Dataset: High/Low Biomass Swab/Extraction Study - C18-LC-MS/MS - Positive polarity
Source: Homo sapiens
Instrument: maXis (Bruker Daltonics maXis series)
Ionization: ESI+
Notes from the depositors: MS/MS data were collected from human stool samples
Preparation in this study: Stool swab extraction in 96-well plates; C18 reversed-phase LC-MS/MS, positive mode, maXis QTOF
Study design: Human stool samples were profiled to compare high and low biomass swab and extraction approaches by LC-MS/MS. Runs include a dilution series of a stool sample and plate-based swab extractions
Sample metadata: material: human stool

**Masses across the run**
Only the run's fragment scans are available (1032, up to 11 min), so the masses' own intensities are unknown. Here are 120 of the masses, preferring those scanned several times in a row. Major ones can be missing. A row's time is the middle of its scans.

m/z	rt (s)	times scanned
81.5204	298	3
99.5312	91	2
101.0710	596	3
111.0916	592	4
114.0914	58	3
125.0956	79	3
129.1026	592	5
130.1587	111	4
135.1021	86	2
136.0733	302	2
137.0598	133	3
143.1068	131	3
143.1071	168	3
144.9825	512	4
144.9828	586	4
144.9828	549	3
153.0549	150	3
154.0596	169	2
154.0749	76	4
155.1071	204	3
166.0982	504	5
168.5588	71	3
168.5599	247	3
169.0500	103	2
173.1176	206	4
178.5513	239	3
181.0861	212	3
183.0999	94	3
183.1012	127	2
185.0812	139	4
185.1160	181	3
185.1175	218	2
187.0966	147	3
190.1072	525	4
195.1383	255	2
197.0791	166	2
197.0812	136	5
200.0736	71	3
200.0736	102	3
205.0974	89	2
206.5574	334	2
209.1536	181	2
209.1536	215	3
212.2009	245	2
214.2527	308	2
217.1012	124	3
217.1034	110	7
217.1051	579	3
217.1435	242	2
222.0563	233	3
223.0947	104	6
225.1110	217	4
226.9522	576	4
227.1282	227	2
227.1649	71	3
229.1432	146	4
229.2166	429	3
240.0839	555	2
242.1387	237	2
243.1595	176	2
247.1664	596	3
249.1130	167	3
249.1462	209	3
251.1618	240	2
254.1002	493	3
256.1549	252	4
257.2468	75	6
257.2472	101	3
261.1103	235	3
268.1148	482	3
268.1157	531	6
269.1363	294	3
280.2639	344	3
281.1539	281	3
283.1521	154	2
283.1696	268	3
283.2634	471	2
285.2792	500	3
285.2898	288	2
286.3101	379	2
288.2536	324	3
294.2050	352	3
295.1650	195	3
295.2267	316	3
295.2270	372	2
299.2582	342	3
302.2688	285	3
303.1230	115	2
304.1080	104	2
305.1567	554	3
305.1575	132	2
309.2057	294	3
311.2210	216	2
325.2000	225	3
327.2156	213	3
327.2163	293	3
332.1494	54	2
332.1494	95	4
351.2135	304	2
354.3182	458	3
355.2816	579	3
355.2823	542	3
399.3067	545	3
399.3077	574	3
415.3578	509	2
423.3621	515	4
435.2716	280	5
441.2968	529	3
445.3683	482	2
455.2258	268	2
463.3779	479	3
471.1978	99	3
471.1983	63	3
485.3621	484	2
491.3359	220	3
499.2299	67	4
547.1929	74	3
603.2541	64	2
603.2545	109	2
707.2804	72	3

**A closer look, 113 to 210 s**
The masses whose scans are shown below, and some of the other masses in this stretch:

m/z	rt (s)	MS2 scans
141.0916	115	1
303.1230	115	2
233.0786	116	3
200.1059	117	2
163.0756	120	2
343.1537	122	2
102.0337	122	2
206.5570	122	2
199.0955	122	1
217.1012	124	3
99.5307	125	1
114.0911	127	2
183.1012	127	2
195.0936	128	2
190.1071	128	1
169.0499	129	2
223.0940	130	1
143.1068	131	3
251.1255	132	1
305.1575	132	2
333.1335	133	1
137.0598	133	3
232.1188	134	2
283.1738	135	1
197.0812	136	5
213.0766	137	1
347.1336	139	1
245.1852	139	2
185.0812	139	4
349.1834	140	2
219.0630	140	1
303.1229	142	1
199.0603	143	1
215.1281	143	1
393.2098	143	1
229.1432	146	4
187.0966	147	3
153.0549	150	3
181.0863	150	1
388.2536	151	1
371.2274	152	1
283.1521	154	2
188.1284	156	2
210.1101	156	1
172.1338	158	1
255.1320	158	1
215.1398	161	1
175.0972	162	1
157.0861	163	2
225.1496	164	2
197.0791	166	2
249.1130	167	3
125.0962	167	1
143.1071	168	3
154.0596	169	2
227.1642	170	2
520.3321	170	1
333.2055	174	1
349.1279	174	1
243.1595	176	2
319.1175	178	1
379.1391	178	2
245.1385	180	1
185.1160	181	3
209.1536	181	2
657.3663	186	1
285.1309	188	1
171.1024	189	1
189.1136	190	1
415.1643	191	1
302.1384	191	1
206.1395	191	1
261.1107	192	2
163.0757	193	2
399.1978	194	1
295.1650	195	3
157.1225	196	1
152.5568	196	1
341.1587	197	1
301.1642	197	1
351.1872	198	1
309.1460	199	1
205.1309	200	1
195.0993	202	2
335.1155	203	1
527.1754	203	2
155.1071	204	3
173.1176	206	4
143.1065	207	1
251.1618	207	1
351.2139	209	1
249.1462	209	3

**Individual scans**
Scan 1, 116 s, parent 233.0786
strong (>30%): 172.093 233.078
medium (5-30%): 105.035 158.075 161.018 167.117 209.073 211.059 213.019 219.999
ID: Ion formula probably C11H14NaO4+. This ion alone may not settle the call. Much of the strong signal is not assigned to this ion.

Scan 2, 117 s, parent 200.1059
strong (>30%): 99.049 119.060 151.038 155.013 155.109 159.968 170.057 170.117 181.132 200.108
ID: Ion formula probably C13H14NO+. A better scan would help confirm this. Much of the strong signal is not assigned to this ion.

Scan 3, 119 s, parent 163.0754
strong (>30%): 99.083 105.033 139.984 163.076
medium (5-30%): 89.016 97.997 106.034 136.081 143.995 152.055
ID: Ion formula probably C10H11O2+. A better scan would help confirm this. Much of the strong signal is not assigned to this ion.

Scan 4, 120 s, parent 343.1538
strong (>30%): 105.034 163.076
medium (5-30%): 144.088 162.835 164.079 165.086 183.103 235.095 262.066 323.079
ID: Tentatively Di(propylene glycol) dibenzoate, CC(COCC(C)OC(=O)c1ccccc1)OC(=O)c1ccccc1 (C20H22O5, [M+H]+).
Possible structures for C20H22O5 [M+H]+ (probability): 0.54 Di(propylene glycol) dibenzoate, CC(COCC(C)OC(=O)c1ccccc1)OC(=O)c1ccccc1 | 0.08 2-(2-benzoyloxypropoxy)propyl benzoate, CC(COC(=O)c1ccccc1)OCC(C)OC(=O)c1ccccc1 | 0.06 3-(3-benzoyloxypropoxy)propyl benzoate, O=C(OCCCOCCCOC(=O)c1ccccc1)c1ccccc1 | 0.32 something else
Peaks: 105.034 C7H5O+ | 163.076 C10H11O2+ | 183.103 C10H15O3+ | 235.095 C13H15O4+

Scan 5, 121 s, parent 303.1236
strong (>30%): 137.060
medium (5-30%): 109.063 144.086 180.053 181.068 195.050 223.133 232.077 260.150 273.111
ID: Ion formula probably C17H19O5+. A better scan would help confirm this. Much of the strong signal is not assigned to this ion.

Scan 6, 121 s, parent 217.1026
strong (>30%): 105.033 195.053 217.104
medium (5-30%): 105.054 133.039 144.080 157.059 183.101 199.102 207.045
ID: By mass alone: 105.054 C4H9O3+. No formula scored well. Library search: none.

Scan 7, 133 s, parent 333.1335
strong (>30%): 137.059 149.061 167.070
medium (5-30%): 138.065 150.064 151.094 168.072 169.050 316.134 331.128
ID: Ion formula probably C18H21O6+. Much of the strong signal is not assigned to this ion.

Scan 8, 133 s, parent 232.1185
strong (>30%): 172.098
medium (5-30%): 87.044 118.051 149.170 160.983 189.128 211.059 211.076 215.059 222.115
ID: Ion formula probably C10H18NO5+. Much of the strong signal is not assigned to this ion.

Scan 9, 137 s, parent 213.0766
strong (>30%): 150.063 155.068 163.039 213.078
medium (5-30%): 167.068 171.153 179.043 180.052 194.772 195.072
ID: Ion formula probably C10H13O5+. Much of the strong signal is not assigned to this ion.

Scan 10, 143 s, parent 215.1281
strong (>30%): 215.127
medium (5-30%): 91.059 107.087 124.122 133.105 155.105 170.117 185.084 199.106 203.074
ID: Ion formula probably C11H19O4+.

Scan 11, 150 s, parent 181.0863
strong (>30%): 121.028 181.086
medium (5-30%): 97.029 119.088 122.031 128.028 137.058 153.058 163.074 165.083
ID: Likely formula C10H12O3 ([M+H]+, ion C10H13O3+).
Peaks: 97.029 C5H5O2+ (loss of C5H8O) | 121.028 C7H5O2+ (loss of C3H8O) | 137.058 C8H9O2+ (loss of C2H4O) | 181.086 precursor

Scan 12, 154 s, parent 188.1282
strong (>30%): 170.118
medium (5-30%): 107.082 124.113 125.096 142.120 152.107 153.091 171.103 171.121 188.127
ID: Likely formula C9H17NO3 ([M+H]+, ion C9H18NO3+).
Possible structures for C9H17NO3 [M+H]+ (probability): 0.15 8-amino-7-oxononanoic acid, CC(N)C(=O)CCCCCC(=O)O | 0.05 9-amino-8-oxononanoic acid, NCC(=O)CCCCCCC(=O)O | 0.04 9-amino-9-oxononanoic acid, NC(=O)CCCCCCCC(=O)O | 0.76 something else
Peaks: 124.113 C8H14N+ (loss of CH2O2 + H2O) | 125.096 C8H13O+ (loss of CH5NO2) | 152.107 C9H14NO+ (loss of 2 H2O) | 153.091 C9H13O2+ (loss of H2O + NH3) | 170.118 C9H16NO2+ (loss of H2O) | 171.103 C9H15O3+ (loss of NH3) | 188.127 precursor

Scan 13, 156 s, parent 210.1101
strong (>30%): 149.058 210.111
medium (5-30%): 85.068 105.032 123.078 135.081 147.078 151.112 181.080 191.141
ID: Elutes with scan 12, and together they fit one molecule, C9H17NO3, as [M+H]+ there and [M+Na]+ here. So this ion is probably C9H17NNaO3+.

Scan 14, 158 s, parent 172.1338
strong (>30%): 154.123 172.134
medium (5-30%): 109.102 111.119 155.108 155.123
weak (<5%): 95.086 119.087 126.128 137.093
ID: The ion is C9H18NO2+. May be an in-source fragment.
Peaks: 95.086 C7H11+ (loss of C2H7NO2) | 109.102 C8H13+ (loss of CH5NO2) | 119.087 C9H11+ (loss of 2 H2O + NH3) | 126.128 C8H16N+ (loss of CH2O2) | 154.123 C9H16NO+ (loss of H2O) | 155.108 C9H15O2+ (loss of NH3) | 172.134 precursor

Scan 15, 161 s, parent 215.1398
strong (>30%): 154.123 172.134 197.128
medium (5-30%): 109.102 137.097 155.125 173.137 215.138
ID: Likely formula C10H18N2O3 ([M+H]+, ion C10H19N2O3+).
Possible structures for C10H18N2O3 [M+H]+ (probability): 0.39 Dethiobiotin, CC1NC(=O)NC1CCCCCC(=O)O | 0.16 2-[1-[(carbamoylamino)methyl]cyclohexyl]acetic acid, NC(=O)NCC1(CC(=O)O)CCCCC1 | 0.45 something else
Peaks: 109.102 C8H13+ | 137.097 C9H13O+ (loss of CH6N2O2) | 154.123 C9H16NO+ (loss of CH3NO2) | 172.134 C9H18NO2+ (loss of HNCO) | 197.128 C10H17N2O2+ (loss of H2O) | 215.138 precursor

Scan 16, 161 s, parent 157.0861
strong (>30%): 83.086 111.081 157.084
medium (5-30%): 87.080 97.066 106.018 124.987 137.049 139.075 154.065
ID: The ion is C8H13O3+.
Peaks: 83.086 C6H11+ (loss of C2H2O3) | 87.080 C5H11O+ (loss of C3H2O2) | 97.066 C6H9O+ (loss of C2H4O2) | 111.081 C7H11O+ (loss of CH2O2) | 139.075 C8H11O2+ (loss of H2O)

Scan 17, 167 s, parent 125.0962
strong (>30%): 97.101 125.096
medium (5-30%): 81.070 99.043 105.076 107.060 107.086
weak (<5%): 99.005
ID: Likely formula C8H12O ([M+H]+, ion C8H13O+).
Possible structures for C8H12O [M+H]+ (probability): 0.08 2,3,4-trimethylcyclopent-2-en-1-one, CC1=C(C)C(C)CC1=O | 0.04 5,5-dimethylcyclopent-2-ene-1-carbaldehyde, CC1(C)CC=CC1C=O | 0.04 2E,7-Octadienal, C=CCCCC=CC=O | 0.84 something else
Peaks: 81.070 C6H9+ (loss of C2H4O) | 97.101 C7H13+ (loss of CO) | 107.086 C8H11+ (loss of H2O) | 125.096 precursor

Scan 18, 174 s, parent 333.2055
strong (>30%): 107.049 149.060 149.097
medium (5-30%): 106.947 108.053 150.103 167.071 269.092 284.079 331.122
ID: Ion formula probably C20H29O4+.
Peaks: 107.049 C7H7O+ | 149.060 C9H9O2+ | 149.097 C10H13O+ | 167.071 C9H11O3+

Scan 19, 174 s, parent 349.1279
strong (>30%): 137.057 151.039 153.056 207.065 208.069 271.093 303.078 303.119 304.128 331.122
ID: Ion formula probably C18H21O7+. A better scan would help confirm this. Much of the strong signal is not assigned to this ion.

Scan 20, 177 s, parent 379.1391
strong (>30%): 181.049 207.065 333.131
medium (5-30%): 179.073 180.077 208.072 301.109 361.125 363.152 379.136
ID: Ion formula probably C19H23O8+.
Peaks: 181.049 C9H9O4+ | 207.065 C11H11O4+ | 301.109 C17H17O5+ (loss of C2H6O3) | 333.131 C18H21O6+ (loss of CH2O2) | 361.125 C19H21O7+ (loss of H2O) | 379.136 precursor

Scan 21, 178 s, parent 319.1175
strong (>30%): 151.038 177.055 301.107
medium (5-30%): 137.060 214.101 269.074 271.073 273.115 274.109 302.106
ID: Likely formula C17H18O6 ([M+H]+, ion C17H19O6+).

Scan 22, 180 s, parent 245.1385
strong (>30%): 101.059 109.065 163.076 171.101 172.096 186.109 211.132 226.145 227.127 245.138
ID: Ion formula probably C12H21O5+. A better scan would help confirm this. Much of the strong signal is not assigned to this ion.

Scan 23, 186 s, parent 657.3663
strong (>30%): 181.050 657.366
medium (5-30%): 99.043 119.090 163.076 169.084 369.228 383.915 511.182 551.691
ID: Ion formula probably C28H58NaO15+. This ion alone may not settle the call.

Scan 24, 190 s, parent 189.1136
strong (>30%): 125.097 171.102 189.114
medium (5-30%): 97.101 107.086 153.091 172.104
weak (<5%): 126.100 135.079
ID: Neutral formula C9H16O4 ([M+H]+); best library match Azelaic acid, SMILES O=C(O)CCCCCCCC(=O)O. (Lipids and lipid-like molecules / Fatty Acyls).
Peaks: 97.101 C7H13+ (loss of C2H4O4) | 107.086 C8H11+ | 125.097 C8H13O+ (loss of CH2O2 + H2O) | 135.079 C9H11O+ (loss of 3 H2O) | 153.091 C9H13O2+ (loss of 2 H2O) | 171.102 C9H15O3+ (loss of H2O) | 189.114 precursor

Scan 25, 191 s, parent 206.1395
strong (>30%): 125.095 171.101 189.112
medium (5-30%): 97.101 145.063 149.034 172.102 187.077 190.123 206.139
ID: Comes out with scan 24, and the two masses fit one molecule, C9H16O4, as [M+H]+ there and [M+NH4]+ here. That would make the ion C9H20NO4+.

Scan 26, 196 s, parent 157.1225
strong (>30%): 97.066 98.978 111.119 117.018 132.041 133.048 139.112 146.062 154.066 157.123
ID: The ion is C9H17O2+. Much of the strong signal is not assigned to this ion.

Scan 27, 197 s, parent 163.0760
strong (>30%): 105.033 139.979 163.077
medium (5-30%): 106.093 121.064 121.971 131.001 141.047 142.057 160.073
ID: Ion formula probably C10H11O2+. Much of the strong signal is not assigned to this ion.

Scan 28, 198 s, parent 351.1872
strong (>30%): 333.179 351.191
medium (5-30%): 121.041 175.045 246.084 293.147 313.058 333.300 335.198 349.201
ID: No formula scored well. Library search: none.

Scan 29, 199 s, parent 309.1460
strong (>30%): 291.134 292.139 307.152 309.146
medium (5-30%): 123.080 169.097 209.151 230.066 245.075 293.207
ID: Ion formula probably C15H21N2O5+. A better scan would help confirm this.

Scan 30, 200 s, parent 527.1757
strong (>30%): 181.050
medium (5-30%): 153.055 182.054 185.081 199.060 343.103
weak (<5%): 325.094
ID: Tentatively COc1cc(C(=O)OCC2OC(Oc3cc(OC)c(OC)c(OC)c3)C(O)C(O)C2O)cc(OC)c1O or a related isomer (C24H30O13, [M+H]+). Class: Tannins.
Possible structures for C24H30O13 [M+H]+ (probability): 0.12 COc1cc(C(=O)OCC2OC(Oc3cc(OC)c(OC)c(OC)c3)C(O)C(O)C2O)cc(OC)c1O | 0.04 COc1cc(OC)c(OC2OC(COC(=O)c3cc(OC)c(O)c(OC)c3)C(O)C(O)C2O)c(OC)c1 (in silico) | 0.84 something else
Peaks: 153.055 C8H9O3+ | 181.050 C9H9O4+ | 185.081 C9H13O4+ | 199.060 C9H11O5+ | 325.094 C15H17O8+ | 343.103 C15H19O9+

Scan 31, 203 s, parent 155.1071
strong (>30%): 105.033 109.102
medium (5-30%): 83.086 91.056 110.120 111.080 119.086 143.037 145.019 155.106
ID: Likely formula C9H14O2 ([M+H]+, ion C9H15O2+).
Peaks: 83.086 C6H11+ (loss of C3H4O2) | 109.102 C8H13+ (loss of CH2O2) | 111.080 C7H11O+ (loss of C2H4O) | 119.086 C9H11+ (loss of 2 H2O) | 155.106 precursor

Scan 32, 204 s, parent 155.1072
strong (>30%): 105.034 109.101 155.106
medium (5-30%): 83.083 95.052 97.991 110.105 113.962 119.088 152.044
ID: The ion is C9H15O2+. Much of the strong signal is not assigned to this ion.

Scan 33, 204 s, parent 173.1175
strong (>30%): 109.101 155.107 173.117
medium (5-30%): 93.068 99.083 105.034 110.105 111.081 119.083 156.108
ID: Likely formula C9H16O3 ([M+H]+, ion C9H17O3+). A better scan would help confirm this.
Possible structures for C9H16O3 [M+H]+ (probability): 0.18 4-oxononanoic acid, CCCCCC(=O)CCC(=O)O | 0.05 6-(2-hydroxybutyl)oxan-2-one, CCC(O)CC1CCCC(=O)O1 | 0.77 something else
Peaks: 109.101 C8H13+ (loss of CH2O2 + H2O) | 111.081 C7H11O+ (loss of C2H6O2) | 155.107 C9H15O2+ (loss of H2O) | 173.117 precursor

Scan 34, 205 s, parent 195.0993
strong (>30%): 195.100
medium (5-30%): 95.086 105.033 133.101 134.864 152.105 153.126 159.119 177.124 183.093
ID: The ion is C9H16NaO3+. This ion alone may not settle the call.

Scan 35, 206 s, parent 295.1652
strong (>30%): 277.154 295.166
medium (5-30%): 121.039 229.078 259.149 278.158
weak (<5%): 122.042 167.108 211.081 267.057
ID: Losses from the precursor: H2O to 277.154. By mass alone: 167.108 C10H15O2+. No formula scored well. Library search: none.

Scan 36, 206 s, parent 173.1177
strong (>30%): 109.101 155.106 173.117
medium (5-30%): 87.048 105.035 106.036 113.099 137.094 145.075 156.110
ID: Likely formula C9H16O3 ([M+H]+, ion C9H17O3+). A better scan would help confirm this.
Possible structures for C9H16O3 [M+H]+ (probability): 0.06 5-ethyl-3-(2-hydroxypropyl)oxolan-2-one, CCC1CC(CC(C)O)C(=O)O1 | 0.94 something else
Peaks: 109.101 C8H13+ (loss of CH2O2 + H2O) | 155.106 C9H15O2+ (loss of H2O) | 173.117 precursor

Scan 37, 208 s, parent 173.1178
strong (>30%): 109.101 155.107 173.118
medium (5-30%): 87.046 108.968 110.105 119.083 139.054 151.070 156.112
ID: Likely formula C9H16O3 ([M+H]+, ion C9H17O3+).

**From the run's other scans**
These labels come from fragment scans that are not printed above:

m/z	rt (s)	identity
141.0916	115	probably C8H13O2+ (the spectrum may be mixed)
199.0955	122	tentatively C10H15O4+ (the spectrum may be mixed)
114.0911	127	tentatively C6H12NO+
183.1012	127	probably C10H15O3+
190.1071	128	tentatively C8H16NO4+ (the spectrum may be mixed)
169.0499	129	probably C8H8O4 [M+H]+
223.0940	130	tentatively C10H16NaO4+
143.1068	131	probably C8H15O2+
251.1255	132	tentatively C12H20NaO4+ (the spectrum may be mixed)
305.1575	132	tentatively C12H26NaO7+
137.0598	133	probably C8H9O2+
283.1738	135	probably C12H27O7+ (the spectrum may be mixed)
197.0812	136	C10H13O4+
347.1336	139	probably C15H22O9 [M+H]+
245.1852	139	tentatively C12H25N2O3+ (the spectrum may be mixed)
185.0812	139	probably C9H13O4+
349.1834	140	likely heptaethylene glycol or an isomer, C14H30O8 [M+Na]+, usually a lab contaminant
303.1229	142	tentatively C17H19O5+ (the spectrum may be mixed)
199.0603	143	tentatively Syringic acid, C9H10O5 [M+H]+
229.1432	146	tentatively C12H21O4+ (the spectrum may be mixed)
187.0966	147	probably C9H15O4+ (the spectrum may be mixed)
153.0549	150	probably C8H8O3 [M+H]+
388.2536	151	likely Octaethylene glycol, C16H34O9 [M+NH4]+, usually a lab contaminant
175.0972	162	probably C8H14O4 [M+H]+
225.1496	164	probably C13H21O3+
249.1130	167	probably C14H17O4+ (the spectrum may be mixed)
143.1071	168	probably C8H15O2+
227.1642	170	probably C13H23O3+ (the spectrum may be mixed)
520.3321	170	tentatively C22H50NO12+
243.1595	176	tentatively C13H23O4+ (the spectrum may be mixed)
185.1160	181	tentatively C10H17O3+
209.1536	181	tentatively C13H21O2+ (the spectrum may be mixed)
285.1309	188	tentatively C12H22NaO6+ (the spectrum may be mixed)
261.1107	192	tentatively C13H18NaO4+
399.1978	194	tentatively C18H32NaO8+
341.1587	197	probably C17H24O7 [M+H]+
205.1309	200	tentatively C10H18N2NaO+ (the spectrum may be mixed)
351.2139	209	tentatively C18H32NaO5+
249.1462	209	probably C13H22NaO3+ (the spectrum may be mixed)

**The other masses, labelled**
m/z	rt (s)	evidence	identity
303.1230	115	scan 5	tentatively C17H19O5+ (the spectrum may be mixed)
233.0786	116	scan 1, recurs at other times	tentatively C11H14NaO4+ (the spectrum may be mixed) (perhaps background, or a peak's tail)
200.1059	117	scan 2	tentatively C13H14NO+ (the spectrum may be mixed)
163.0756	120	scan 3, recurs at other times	tentatively C10H11O2+ (the spectrum may be mixed) (perhaps background, or a peak's tail)
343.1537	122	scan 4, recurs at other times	tentatively Di(propylene glycol) dibenzoate, C20H22O5 [M+H]+, usually a lab contaminant (perhaps background, or a peak's tail)
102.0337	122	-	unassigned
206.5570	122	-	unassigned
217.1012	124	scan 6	unassigned
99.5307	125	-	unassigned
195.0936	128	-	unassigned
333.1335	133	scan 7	tentatively C18H21O6+ (the spectrum may be mixed)
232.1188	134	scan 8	tentatively C10H18NO5+ (the spectrum may be mixed)
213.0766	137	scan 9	tentatively C10H13O5+ (the spectrum may be mixed)
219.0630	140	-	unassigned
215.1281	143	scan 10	tentatively C11H19O4+
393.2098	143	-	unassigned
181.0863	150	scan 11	probably C10H12O3 [M+H]+
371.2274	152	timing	probably [M+H]+ of the molecule that gives 388.2536 (likely Octaethylene glycol), usually a lab contaminant
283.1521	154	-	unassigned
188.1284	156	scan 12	probably C9H17NO3 [M+H]+
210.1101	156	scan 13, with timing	probably [M+Na]+ of the molecule that gives 188.1284 (C9H17NO3)
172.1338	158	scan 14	C9H18NO2+
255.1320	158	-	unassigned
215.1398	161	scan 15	probably C10H18N2O3 [M+H]+
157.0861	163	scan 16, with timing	probably [M+H-H2O]+ of the molecule that gives 175.0972 (C8H14O4)
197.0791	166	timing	probably [M+Na]+ of the molecule that gives 175.0972 (C8H14O4)
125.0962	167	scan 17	probably C8H12O [M+H]+
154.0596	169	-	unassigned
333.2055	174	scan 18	tentatively C20H29O4+
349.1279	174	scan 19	tentatively C18H21O7+ (the spectrum may be mixed)
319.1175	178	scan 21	probably C17H18O6 [M+H]+
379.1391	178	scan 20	tentatively C19H23O8+
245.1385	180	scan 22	tentatively C12H21O5+ (the spectrum may be mixed)
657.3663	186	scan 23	tentatively C28H58NaO15+
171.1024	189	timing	probably [M+H-H2O]+ of the molecule that gives 189.1136 (putatively Azelaic acid)
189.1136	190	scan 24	putatively Azelaic acid, C9H16O4 [M+H]+
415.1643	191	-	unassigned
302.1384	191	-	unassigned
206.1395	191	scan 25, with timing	probably [M+NH4]+ of the molecule that gives 189.1136 (putatively Azelaic acid)
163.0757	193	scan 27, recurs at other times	tentatively C10H11O2+ (the spectrum may be mixed) (perhaps background, or a peak's tail)
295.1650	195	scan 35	unassigned
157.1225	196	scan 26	probably C9H17O2+ (the spectrum may be mixed)
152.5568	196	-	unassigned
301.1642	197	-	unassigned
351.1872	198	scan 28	unassigned
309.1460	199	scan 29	tentatively C15H21N2O5+
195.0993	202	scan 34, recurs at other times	probably C9H16NaO3+ (perhaps background, or a peak's tail)
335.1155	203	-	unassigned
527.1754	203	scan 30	tentatively COc1cc(C(=O)OCC2OC(Oc3cc(OC)c(OC)c(OC)c3)C(O)C(O)C2O)cc(OC)c1O or an isomer, C24H30O13 [M+H]+
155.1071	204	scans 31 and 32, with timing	probably [M+H-H2O]+ of the molecule that gives 173.1176 (C9H16O3)
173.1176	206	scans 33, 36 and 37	probably C9H16O3 [M+H]+
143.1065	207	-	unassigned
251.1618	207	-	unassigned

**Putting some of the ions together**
- At 151 s, 2 masses probably come from one molecule, likely Octaethylene glycol (C16H34O9), usually a lab contaminant: 388.2536 [M+NH4]+ and 371.2274 [M+H]+.
- At 156 s, 2 masses probably come from one molecule, C9H17NO3: 188.1284 [M+H]+ and 210.1101 [M+Na]+.
- At 162 s, 3 masses probably come from one molecule, C8H14O4: 175.0972 [M+H]+, 197.0791 [M+Na]+ and 157.0861 [M+H-H2O]+.
- At 190 s, 3 masses probably come from one molecule, putatively Azelaic acid (C9H16O4): 189.1136 [M+H]+, 206.1395 [M+NH4]+ and 171.1024 [M+H-H2O]+.
- At 206 s, 2 masses probably come from one molecule, C9H16O3: 173.1176 [M+H]+ and 155.1071 [M+H-H2O]+.